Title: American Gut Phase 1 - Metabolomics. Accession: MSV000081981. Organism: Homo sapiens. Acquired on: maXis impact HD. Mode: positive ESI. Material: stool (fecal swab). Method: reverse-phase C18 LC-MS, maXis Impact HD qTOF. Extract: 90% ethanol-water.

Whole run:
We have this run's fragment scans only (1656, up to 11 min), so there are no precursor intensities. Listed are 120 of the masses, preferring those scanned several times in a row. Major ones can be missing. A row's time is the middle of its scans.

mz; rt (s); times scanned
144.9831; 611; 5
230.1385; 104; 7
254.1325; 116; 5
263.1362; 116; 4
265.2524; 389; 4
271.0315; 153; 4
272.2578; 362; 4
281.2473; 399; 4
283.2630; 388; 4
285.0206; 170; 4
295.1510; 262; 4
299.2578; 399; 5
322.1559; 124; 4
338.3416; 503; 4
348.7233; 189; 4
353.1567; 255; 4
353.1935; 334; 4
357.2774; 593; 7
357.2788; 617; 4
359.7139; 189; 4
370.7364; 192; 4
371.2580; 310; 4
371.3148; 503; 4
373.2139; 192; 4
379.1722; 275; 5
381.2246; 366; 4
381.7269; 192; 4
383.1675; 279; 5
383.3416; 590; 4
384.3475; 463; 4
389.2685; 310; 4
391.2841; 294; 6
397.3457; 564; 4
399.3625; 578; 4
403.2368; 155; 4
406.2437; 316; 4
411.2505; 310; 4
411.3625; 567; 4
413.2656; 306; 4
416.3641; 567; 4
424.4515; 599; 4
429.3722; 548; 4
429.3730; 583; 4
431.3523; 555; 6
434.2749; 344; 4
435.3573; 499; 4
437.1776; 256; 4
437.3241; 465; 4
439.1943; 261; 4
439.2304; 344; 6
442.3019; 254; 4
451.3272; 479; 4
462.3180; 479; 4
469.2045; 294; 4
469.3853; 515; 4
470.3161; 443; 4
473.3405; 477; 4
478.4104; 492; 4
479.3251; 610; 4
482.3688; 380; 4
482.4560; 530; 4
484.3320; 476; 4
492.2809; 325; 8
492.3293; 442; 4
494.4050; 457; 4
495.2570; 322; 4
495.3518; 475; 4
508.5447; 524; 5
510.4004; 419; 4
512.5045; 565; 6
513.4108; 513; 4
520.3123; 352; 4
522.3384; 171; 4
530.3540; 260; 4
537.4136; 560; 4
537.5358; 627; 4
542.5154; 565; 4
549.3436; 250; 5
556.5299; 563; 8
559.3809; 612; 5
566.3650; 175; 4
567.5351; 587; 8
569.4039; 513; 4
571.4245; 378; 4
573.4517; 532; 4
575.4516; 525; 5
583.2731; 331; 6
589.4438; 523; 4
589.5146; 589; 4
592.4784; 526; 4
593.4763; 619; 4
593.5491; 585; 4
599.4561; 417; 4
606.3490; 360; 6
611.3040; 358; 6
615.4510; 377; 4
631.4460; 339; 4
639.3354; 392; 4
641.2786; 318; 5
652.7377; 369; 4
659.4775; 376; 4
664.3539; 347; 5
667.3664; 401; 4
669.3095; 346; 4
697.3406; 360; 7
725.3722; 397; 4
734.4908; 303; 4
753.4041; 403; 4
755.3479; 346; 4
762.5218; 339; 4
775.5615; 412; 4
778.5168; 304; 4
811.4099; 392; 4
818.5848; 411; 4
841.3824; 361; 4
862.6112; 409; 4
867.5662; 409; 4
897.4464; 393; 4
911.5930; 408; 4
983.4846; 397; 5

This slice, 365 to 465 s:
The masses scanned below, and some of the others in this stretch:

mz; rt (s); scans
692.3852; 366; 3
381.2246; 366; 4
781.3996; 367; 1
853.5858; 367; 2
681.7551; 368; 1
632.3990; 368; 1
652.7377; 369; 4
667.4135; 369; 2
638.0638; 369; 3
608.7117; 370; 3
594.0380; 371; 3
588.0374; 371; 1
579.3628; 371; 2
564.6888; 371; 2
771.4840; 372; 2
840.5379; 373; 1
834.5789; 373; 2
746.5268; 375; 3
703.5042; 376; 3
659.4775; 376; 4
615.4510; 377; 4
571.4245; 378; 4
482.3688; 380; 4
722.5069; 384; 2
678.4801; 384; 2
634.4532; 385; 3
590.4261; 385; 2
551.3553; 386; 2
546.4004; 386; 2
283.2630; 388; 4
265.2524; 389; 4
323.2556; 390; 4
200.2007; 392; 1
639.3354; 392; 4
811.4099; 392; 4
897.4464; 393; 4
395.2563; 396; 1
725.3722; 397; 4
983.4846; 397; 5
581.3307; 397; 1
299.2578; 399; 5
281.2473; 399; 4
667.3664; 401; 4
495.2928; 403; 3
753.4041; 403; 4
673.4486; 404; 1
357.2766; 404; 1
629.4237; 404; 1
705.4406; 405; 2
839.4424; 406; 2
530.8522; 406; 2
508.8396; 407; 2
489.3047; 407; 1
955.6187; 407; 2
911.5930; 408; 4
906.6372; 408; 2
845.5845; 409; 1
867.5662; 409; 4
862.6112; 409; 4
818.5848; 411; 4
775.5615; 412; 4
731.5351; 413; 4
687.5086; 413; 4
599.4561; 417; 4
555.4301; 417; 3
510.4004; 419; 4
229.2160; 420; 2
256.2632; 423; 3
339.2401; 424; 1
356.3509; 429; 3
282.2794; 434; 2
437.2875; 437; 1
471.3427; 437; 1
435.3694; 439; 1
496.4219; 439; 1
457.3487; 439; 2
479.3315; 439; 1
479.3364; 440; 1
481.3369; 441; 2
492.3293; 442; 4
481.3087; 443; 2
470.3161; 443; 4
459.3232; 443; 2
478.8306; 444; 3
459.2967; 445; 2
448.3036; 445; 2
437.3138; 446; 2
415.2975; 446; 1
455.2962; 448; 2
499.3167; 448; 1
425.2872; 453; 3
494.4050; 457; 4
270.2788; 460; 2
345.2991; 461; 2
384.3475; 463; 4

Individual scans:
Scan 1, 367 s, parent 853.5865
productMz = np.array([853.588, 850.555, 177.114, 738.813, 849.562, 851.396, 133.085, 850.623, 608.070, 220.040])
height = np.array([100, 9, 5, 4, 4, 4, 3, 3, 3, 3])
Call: Tentative composition C42H86NaO15+. This ion alone may not settle the call.

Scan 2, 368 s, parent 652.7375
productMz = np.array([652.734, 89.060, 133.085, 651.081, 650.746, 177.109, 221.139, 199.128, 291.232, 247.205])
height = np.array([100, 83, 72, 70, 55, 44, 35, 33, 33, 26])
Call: Fragments with one fitting formula: 89.060 C4H9O2+. Possible markers: 89.060 (polyethylene glycol unit).

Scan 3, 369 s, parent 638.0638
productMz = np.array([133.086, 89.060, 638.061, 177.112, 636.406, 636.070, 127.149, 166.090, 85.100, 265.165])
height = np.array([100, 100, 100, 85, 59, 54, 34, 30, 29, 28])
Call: Fragments with one fitting formula: 89.060 C4H9O2+, 85.100 C6H13+. Possible markers: 89.060 (polyethylene glycol unit).

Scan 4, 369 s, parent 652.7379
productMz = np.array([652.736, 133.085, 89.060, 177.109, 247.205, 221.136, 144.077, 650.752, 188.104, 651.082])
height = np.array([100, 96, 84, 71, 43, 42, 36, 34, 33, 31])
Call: Fragments with one fitting formula: 89.060 C4H9O2+. Possible markers: 89.060 (polyethylene glycol unit).

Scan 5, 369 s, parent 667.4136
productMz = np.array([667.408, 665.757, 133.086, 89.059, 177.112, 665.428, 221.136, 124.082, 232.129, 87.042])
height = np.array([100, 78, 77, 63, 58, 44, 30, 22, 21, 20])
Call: Fragments with one fitting formula: 133.086 C6H13O3+, 89.059 C4H9O2+. Possible markers: 133.086 (polyethylene glycol unit), 89.059 (polyethylene glycol unit).

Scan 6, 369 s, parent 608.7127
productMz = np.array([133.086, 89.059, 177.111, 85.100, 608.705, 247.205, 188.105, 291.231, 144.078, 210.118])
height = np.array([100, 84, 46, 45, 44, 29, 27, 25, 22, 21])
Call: Fragments with one fitting formula: 133.086 C6H13O3+, 89.059 C4H9O2+, 85.100 C6H13+. Possible markers: 133.086 (polyethylene glycol unit), 89.059 (polyethylene glycol unit).

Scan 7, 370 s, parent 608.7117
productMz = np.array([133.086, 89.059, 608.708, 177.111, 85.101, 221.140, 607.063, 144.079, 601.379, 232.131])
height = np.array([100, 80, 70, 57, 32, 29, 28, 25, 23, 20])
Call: Fragments with one fitting formula: 89.059 C4H9O2+, 85.101 C6H13+. Possible markers: 89.059 (polyethylene glycol unit).

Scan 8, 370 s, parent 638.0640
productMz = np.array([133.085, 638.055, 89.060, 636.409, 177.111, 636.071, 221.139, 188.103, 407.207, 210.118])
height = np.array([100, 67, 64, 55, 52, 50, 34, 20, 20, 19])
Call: Fragments with one fitting formula: 89.060 C4H9O2+. Possible markers: 89.060 (polyethylene glycol unit).

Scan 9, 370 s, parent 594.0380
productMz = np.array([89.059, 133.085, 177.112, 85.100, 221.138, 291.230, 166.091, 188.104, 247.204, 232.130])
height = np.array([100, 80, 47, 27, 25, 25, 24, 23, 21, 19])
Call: Fragments with one fitting formula: 89.059 C4H9O2+, 85.100 C6H13+. Possible markers: 89.059 (polyethylene glycol unit).

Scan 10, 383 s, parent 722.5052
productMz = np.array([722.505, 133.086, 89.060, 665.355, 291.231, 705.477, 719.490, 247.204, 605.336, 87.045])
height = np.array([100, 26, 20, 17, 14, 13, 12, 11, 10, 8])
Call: [M+NH4]+ of C37H68O12; best candidate, uncertain: CCCCCCCCCc1ccc(OCCOCCOCCOCCOCCOCCOCCOCCOCCOCCOCCO)cc1.

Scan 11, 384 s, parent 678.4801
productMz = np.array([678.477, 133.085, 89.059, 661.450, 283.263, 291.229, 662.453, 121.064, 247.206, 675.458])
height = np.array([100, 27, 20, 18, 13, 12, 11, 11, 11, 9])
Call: C35H68NO11+; most likely C35H64O11 as [M+NH4]+. No structure assigned. Confidence 0.75. Class: Phenol ethers.
Annotated peaks:
- m/z 678.477 C35H68NO11+ precursor
- m/z 661.450 C35H65O11+
- m/z 283.263 C18H35O2+
- m/z 247.206 C17H27O+
- m/z 133.085 C6H13O3+
- m/z 121.064 C8H9O+
- m/z 89.059 C4H9O2+
Candidates for C35H64O11 [M+NH4]+, with the chance of each:
- CCCCCCCCCc1ccc(OCCOCCOCCOCCOCCOCCOCCOCCOCCOCCO)cc1: 0.47
- CCCCCCCCCc1ccccc1OCCOCCOCCOCCOCCOCCOCCOCCOCCOCCO: 0.03
- none of these: 0.50

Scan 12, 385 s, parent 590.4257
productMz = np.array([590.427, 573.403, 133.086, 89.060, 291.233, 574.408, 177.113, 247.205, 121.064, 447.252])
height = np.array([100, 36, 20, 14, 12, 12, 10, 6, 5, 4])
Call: C31H60NO9+; most likely C31H56O9 as [M+NH4]+. No structure assigned. Confidence 0.75.
Annotated peaks:
- m/z 590.427 C31H60NO9+ precursor
- m/z 291.233 C19H31O2+
- m/z 247.205 C17H27O+
- m/z 121.064 C8H9O+
Candidates for C31H56O9 [M+NH4]+, with the chance of each:
- CCCCCCC(C)(C)c1ccc(OCCOCCOCCOCCOCCOCCOCCOCCO)cc1: 0.19
- CCCCCCCCCc1ccc(OCCOCCOCCOCCOCCOCCOCCOCCO)cc1: 0.18
- none of these: 0.63

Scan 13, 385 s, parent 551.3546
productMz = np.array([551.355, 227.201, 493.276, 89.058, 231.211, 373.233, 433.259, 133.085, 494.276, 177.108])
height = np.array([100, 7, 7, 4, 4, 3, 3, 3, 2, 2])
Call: Tentative composition C31H51O8+. This scan alone may not settle the call.

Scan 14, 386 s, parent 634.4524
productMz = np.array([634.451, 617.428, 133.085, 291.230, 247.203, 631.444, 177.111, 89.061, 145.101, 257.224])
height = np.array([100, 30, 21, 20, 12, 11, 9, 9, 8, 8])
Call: [M+NH4]+ of C33H60O10; best candidate, uncertain: Nonoxynol-9, CCCCCCCCCc1ccc(OCCOCCOCCOCCOCCOCCOCCOCCOCCO)cc1.

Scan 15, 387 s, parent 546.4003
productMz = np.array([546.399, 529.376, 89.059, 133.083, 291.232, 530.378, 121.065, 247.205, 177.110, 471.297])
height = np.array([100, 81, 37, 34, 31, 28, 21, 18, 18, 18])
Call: Tentative composition C29H56NO8+.

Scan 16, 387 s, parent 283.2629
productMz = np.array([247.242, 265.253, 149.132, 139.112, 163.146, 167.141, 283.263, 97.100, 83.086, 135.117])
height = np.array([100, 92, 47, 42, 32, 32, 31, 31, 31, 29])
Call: Composition C18H35O2+; not identified further. Confidence 1.00.
Annotated peaks:
- m/z 283.263 C18H35O2+ precursor
- m/z 265.253 C18H33O+
- m/z 247.242 C18H31+
- m/z 149.132 C11H17+
- m/z 139.112 C9H15O+
- m/z 135.117 C10H15+
- m/z 97.100 C7H13+
- m/z 83.086 C6H11+

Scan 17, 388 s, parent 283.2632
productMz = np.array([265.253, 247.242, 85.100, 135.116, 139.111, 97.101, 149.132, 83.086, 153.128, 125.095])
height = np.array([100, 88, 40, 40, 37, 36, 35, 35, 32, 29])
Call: Composition C18H35O2+; not identified further. Confidence 1.00.
Annotated peaks:
- m/z 265.253 C18H33O+
- m/z 247.242 C18H31+
- m/z 153.128 C10H17O+
- m/z 149.132 C11H17+
- m/z 139.111 C9H15O+
- m/z 135.116 C10H15+
- m/z 125.095 C8H13O+
- m/z 97.101 C7H13+
- m/z 85.100 C6H13+
- m/z 83.086 C6H11+

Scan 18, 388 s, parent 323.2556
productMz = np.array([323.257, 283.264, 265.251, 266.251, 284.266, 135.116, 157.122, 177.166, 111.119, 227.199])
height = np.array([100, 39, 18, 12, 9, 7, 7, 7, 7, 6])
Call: Tentative composition C18H36NaO3+. Confidence 0.85.
Annotated peaks:
- m/z 323.257 C18H36NaO3+ precursor
- m/z 283.264 C18H35O2+
- m/z 227.199 C14H27O2+
- m/z 157.122 C9H17O2+
- m/z 135.116 C10H15+

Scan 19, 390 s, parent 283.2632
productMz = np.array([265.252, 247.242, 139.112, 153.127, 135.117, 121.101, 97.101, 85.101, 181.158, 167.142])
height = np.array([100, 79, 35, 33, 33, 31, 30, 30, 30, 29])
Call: Composition C18H35O2+; not identified further. Confidence 1.00.
Annotated peaks:
- m/z 265.252 C18H33O+
- m/z 247.242 C18H31+
- m/z 181.158 C12H21O+
- m/z 167.142 C11H19O+
- m/z 153.127 C10H17O+
- m/z 139.112 C9H15O+
- m/z 135.117 C10H15+
- m/z 121.101 C9H13+
- m/z 97.101 C7H13+
- m/z 85.101 C6H13+

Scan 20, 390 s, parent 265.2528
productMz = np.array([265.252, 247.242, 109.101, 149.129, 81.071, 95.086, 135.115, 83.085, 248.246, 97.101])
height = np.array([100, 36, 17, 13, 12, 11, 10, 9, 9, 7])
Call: Composition C18H33O+; not identified further. Confidence 1.00.
Annotated peaks:
- m/z 265.252 C18H33O+ precursor
- m/z 247.242 C18H31+
- m/z 109.101 C8H13+
- m/z 97.101 C7H13+
- m/z 95.086 C7H11+
- m/z 83.085 C6H11+
- m/z 81.071 C6H9+

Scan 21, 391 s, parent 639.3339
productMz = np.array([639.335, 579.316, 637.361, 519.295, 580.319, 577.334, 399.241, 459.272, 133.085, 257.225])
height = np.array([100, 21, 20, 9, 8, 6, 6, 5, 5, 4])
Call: Tentative composition C31H52NaO12+. This scan alone may not settle the call. Confidence 0.78.
Annotated peaks:
- m/z 639.335 C31H52NaO12+ precursor
- m/z 577.334 C30H50NaO9+
- m/z 519.295 C29H43O8+
- m/z 459.272 C25H40NaO6+
- m/z 257.225 C19H29+
- m/z 133.085 C6H13O3+

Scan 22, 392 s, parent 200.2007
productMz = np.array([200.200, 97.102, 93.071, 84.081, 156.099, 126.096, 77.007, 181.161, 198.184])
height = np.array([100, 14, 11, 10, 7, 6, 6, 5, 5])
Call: Tentative composition C12H26NO+.

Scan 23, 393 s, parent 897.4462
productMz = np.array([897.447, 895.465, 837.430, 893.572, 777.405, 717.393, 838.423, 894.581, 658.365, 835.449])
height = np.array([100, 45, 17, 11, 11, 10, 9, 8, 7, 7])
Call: Tentative composition C43H70NaO18+. This scan alone may not settle the call.

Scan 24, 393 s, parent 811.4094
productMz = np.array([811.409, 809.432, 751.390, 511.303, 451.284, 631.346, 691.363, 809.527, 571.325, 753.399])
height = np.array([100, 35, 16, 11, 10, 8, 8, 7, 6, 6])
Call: Tentative composition C39H64NaO16+. This scan alone may not settle the call.

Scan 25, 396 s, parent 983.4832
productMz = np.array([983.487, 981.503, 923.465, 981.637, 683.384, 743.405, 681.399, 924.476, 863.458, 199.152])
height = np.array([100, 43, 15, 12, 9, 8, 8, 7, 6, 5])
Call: Tentative composition C47H76NaO20+. Confidence 0.60.
Annotated peaks:
- m/z 983.487 C47H76NaO20+ precursor
- m/z 923.465 C47H71O18+

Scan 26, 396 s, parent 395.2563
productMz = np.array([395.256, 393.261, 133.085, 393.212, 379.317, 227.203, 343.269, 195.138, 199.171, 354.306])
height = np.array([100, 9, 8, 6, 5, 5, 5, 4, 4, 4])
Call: Composition C24H36NaO3+; not identified further. This ion alone may not settle the call.

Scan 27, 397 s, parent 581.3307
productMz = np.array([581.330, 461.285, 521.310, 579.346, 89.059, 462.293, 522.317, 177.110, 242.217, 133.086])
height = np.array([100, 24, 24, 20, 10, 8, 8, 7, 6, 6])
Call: Tentative composition C31H49O10+. This scan alone may not settle the call.

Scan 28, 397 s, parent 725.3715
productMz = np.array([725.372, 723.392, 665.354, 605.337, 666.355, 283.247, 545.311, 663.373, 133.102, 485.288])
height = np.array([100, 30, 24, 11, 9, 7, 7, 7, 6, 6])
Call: Tentative composition C35H58NaO14+. This scan alone may not settle the call. Confidence 0.81.
Annotated peaks:
- m/z 725.372 C35H58NaO14+ precursor
- m/z 665.354 C35H53O12+
- m/z 663.373 C34H56NaO11+
- m/z 485.288 C27H42NaO6+

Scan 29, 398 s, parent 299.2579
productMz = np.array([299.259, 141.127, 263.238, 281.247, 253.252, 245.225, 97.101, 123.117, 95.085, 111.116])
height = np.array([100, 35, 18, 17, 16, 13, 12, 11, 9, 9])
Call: Composition C18H35O3+; not identified further. Confidence 1.00. Class: Fatty Acyls.
Annotated peaks:
- m/z 299.259 C18H35O3+ precursor
- m/z 281.247 C18H33O2+
- m/z 263.238 C18H31O+
- m/z 253.252 C17H33O+
- m/z 245.225 C18H29+
- m/z 141.127 C9H17O+
- m/z 123.117 C9H15+
- m/z 111.116 C8H15+
- m/z 97.101 C7H13+
- m/z 95.085 C7H11+

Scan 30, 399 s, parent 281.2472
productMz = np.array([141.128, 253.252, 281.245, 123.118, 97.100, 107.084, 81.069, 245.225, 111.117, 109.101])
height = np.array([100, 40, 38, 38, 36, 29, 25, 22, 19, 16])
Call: Composition C18H33O2+; not identified further. Confidence 1.00.
Annotated peaks:
- m/z 281.245 C18H33O2+ precursor
- m/z 253.252 C17H33O+
- m/z 245.225 C18H29+
- m/z 141.128 C9H17O+
- m/z 111.117 C8H15+
- m/z 109.101 C8H13+
- m/z 97.100 C7H13+
- m/z 81.069 C6H9+

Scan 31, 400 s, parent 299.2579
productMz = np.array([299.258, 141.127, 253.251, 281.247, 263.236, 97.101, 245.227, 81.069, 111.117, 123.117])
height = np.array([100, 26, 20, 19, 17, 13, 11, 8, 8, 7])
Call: C18H35O3+; most likely C18H34O3 as [M+H]+. No structure assigned. Confidence 0.89. Class: Fatty Acyls.
Annotated peaks:
- m/z 299.258 C18H35O3+ precursor
- m/z 281.247 C18H33O2+
- m/z 263.236 C18H31O+
- m/z 253.251 C17H33O+
- m/z 245.227 C18H29+
- m/z 141.127 C9H17O+
- m/z 123.117 C9H15+
- m/z 111.117 C8H15+
- m/z 97.101 C7H13+
- m/z 81.069 C6H9+
Candidates for C18H34O3 [M+H]+, with the chance of each:
- 10-Oxooctadecanoic acid, CCCCCCCCC(=O)CCCCCCCCC(=O)O: 0.26
- FA 18:1+1O, CCCCCCCCC1OC1CCCCCCCC(=O)O: 0.05
- none of these: 0.69

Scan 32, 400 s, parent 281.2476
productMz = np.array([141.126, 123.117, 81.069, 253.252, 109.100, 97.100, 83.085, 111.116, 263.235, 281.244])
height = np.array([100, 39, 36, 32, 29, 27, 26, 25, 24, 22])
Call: Appears at about the same time as scan 31, and the two masses fit one molecule, C18H34O3, as [M+H]+ there and [M+H-H2O]+ here. That would make the ion C18H33O2+.
Annotated peaks:
- m/z 281.244 C18H33O2+ precursor
- m/z 253.252 C17H33O+
- m/z 141.126 C9H17O+
- m/z 123.117 C9H15+
- m/z 111.116 C8H15+
- m/z 97.100 C7H13+
- m/z 83.085 C6H11+
- m/z 81.069 C6H9+

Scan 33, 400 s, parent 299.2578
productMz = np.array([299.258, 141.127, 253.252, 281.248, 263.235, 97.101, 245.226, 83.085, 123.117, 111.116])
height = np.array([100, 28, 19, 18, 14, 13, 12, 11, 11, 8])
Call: Composition C18H35O3+; not identified further. Confidence 1.00. Class: Fatty Acyls.
Annotated peaks:
- m/z 299.258 C18H35O3+ precursor
- m/z 281.248 C18H33O2+
- m/z 263.235 C18H31O+
- m/z 253.252 C17H33O+
- m/z 245.226 C18H29+
- m/z 141.127 C9H17O+
- m/z 123.117 C9H15+
- m/z 111.116 C8H15+
- m/z 97.101 C7H13+
- m/z 83.085 C6H11+

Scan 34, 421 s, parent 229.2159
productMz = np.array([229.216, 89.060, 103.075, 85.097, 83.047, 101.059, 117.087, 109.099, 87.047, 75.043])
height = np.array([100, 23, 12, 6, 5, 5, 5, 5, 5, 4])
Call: C14H29O2+; most likely C14H28O2 as [M+H]+. No structure assigned. Confidence 0.97.
Annotated peaks:
- m/z 229.216 C14H29O2+ precursor
- m/z 103.075 C5H11O2+
- m/z 101.059 C5H9O2+
- m/z 75.043 C3H7O2+

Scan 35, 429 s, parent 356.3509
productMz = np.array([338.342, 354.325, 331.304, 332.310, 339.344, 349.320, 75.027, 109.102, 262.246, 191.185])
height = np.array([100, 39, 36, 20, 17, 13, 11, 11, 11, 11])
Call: Tentative composition C22H46NO2+. Some main peaks are unassigned, so the spectrum may be mixed.

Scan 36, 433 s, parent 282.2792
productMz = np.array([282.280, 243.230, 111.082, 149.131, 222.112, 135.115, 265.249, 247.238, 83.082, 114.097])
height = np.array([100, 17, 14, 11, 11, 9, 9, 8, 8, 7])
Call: Composition C18H36NO+; not identified further.

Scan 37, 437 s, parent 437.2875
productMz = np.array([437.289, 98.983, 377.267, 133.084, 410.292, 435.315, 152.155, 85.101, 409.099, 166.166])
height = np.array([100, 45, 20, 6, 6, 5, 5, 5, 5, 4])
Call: Tentative composition C23H42NaO6+. This scan alone may not settle the call. Confidence 0.80.
Annotated peaks:
- m/z 437.289 C23H42NaO6+ precursor
- m/z 85.101 C6H13+

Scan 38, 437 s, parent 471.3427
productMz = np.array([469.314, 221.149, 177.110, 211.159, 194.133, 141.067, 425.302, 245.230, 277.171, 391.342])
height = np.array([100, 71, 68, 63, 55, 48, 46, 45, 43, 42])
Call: Mass differences fit C2H6O to 425.302.

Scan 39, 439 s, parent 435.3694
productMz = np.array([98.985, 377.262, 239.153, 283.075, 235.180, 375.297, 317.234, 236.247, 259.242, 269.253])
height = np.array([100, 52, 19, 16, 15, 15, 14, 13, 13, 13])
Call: Composition C24H51O6+; not identified further. This scan alone may not settle the call. Some main peaks are unassigned, so the spectrum may be mixed.

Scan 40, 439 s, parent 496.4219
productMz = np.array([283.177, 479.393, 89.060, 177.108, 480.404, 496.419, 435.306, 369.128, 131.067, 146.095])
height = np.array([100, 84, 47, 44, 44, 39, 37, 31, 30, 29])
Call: Tentative composition C26H58NO7+.

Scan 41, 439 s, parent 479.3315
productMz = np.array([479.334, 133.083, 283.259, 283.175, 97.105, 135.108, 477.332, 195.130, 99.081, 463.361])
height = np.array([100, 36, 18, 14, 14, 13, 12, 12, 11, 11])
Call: Tentative composition C26H48NaO6+. This ion alone may not settle the call.

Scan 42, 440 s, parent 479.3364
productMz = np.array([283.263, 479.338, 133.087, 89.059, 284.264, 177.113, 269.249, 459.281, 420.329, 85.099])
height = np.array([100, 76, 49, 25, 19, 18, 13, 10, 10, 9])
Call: Tentative composition C28H47O6+. Confidence 0.62.
Annotated peaks:
- m/z 479.338 C28H47O6+ precursor
- m/z 283.263 C18H35O2+
Candidates, with the chance of each:
- CC(C)(C)CC(C)(C)c1ccc(OCCOCCOCCOCCOCCOCCOCCO)cc1 as [M+H-2H2O]+: 0.04
- 1,4-bis[1-[2-(2-butoxyethoxy)ethoxy]prop-1-en-2-yl]benzene, CCCCOCCOCCOC=C(C)c1ccc(C(C)=COCCOCCOCCCC)cc1 as [M+H]+: 0.03
- C#CCOCCOCCOCCOCCOCCOc1ccc(CCCCCCCCC)cc1 as [M+H]+: 0.03
- none of these: 0.90

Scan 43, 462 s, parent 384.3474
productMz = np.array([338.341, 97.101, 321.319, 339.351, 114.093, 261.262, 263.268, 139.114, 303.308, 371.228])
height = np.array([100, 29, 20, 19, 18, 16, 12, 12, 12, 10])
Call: Composition C23H46NO3+; not identified further. Confidence 1.00.
Annotated peaks:
- m/z 338.341 C22H44NO+
- m/z 97.101 C7H13+

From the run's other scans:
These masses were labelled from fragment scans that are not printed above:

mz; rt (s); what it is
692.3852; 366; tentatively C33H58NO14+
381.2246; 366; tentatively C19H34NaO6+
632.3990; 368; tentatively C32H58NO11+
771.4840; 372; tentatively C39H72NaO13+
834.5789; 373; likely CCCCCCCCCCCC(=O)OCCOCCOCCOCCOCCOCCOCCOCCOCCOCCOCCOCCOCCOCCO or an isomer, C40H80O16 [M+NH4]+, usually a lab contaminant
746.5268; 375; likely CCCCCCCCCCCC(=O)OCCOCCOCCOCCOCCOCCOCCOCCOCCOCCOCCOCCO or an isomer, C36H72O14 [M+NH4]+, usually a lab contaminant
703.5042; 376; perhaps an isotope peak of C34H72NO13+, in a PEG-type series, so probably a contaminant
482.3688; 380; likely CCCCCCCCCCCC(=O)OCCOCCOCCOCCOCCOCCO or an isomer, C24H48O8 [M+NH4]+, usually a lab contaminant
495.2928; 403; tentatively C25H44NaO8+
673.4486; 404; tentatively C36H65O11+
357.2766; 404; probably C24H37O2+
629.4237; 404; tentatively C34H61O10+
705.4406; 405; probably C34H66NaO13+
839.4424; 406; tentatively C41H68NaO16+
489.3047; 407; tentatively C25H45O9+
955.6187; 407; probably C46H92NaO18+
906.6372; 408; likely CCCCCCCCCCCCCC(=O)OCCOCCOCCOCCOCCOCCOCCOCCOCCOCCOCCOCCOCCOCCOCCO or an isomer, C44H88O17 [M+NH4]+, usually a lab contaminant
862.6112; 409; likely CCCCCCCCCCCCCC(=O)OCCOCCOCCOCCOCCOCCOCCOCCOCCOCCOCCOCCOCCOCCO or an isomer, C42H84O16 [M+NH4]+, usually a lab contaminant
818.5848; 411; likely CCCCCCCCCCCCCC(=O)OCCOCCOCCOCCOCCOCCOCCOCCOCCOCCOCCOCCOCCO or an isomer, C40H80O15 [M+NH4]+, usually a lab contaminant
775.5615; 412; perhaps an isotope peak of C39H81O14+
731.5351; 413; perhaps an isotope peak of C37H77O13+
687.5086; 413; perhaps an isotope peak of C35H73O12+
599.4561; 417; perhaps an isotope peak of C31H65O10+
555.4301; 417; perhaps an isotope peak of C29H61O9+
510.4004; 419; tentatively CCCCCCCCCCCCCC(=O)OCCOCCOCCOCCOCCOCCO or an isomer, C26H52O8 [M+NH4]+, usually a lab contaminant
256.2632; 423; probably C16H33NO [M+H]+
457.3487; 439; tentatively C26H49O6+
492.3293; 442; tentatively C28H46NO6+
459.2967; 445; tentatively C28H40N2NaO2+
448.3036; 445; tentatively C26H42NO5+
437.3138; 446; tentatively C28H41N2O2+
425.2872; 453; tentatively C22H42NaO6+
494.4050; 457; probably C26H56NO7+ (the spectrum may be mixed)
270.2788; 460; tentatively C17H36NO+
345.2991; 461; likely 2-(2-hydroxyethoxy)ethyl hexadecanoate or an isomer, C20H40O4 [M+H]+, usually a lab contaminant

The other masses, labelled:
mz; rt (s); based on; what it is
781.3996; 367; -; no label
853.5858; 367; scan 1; tentatively C42H86NaO15+
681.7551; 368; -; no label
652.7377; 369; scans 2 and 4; no label
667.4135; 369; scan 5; no label
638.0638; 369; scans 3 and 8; no label
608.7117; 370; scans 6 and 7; no label
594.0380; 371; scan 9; no label
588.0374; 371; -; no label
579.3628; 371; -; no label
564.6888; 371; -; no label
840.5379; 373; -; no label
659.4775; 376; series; probably a PEG-type polymer or detergent, one of a series with steps of C2H4O
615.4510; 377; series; probably a PEG-type polymer or detergent, one of a series with steps of C2H4O
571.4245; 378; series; probably a PEG-type polymer or detergent, one of a series with steps of C2H4O
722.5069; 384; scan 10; tentatively CCCCCCCCCc1ccc(OCCOCCOCCOCCOCCOCCOCCOCCOCCOCCOCCO)cc1, C37H68O12 [M+NH4]+, usually a lab contaminant
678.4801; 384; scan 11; probably C35H64O11 [M+NH4]+, in a PEG-type series, so probably a contaminant
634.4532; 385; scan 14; tentatively Nonoxynol-9, C33H60O10 [M+NH4]+, usually a lab contaminant
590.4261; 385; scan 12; probably C31H56O9 [M+NH4]+, in a PEG-type series, so probably a contaminant
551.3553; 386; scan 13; tentatively C31H51O8+
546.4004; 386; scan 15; tentatively C29H56NO8+, in a PEG-type series, so probably a contaminant
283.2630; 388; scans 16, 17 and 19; C18H35O2+
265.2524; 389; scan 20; C18H33O+
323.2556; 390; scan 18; tentatively C18H36NaO3+
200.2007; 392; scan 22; tentatively C12H26NO+
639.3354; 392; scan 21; tentatively C31H52NaO12+
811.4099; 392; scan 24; tentatively C39H64NaO16+
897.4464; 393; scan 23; tentatively C43H70NaO18+
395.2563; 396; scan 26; probably C24H36NaO3+
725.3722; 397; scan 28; tentatively C35H58NaO14+
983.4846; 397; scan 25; tentatively C47H76NaO20+
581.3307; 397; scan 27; tentatively C31H49O10+
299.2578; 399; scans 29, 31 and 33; probably C18H34O3 [M+H]+
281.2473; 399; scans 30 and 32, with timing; probably [M+H-H2O]+ of the molecule that gives 299.2578 (C18H34O3)
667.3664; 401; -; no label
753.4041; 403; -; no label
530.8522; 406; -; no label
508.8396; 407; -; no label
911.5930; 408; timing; probably [M+Na]+ of the molecule that gives 906.6372 (C44H88O17), usually a lab contaminant
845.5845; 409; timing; probably [M+H]+ of the molecule that gives 862.6112 (C42H84O16), usually a lab contaminant
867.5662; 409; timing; probably [M+Na]+ of the molecule that gives 862.6112 (C42H84O16), usually a lab contaminant
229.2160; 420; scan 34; probably C14H28O2 [M+H]+
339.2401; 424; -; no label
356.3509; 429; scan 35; tentatively C22H46NO2+ (the spectrum may be mixed)
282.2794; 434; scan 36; probably C18H36NO+
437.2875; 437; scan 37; tentatively C23H42NaO6+
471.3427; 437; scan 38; no label
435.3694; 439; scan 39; probably C24H51O6+ (the spectrum may be mixed)
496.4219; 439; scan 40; tentatively C26H58NO7+
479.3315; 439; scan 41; tentatively C26H48NaO6+
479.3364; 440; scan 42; tentatively C28H47O6+
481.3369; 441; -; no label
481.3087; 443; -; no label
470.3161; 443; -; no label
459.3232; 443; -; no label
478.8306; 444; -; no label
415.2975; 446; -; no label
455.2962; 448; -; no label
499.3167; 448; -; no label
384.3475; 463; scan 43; C23H46NO3+

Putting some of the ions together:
- At 399 s, 2 masses probably come from one molecule, C18H34O3: 299.2578 [M+H]+ and 281.2473 [M+H-H2O]+.
- At 408 s, 2 masses probably come from one molecule, likely CCCCCCCCCCCCCC(=O)OCCOCCOCCOCCOCCOCCOCCOCCOCCOCCOCCOCCOCCOCCOCCO or an isomer (C44H88O17), usually a lab contaminant: 906.6372 [M+NH4]+ and 911.5930 [M+Na]+.
- At 409 s, 3 masses probably come from one molecule, likely CCCCCCCCCCCCCC(=O)OCCOCCOCCOCCOCCOCCOCCOCCOCCOCCOCCOCCOCCOCCO or an isomer (C42H84O16), usually a lab contaminant: 862.6112 [M+NH4]+, 845.5845 [M+H]+ and 867.5662 [M+Na]+.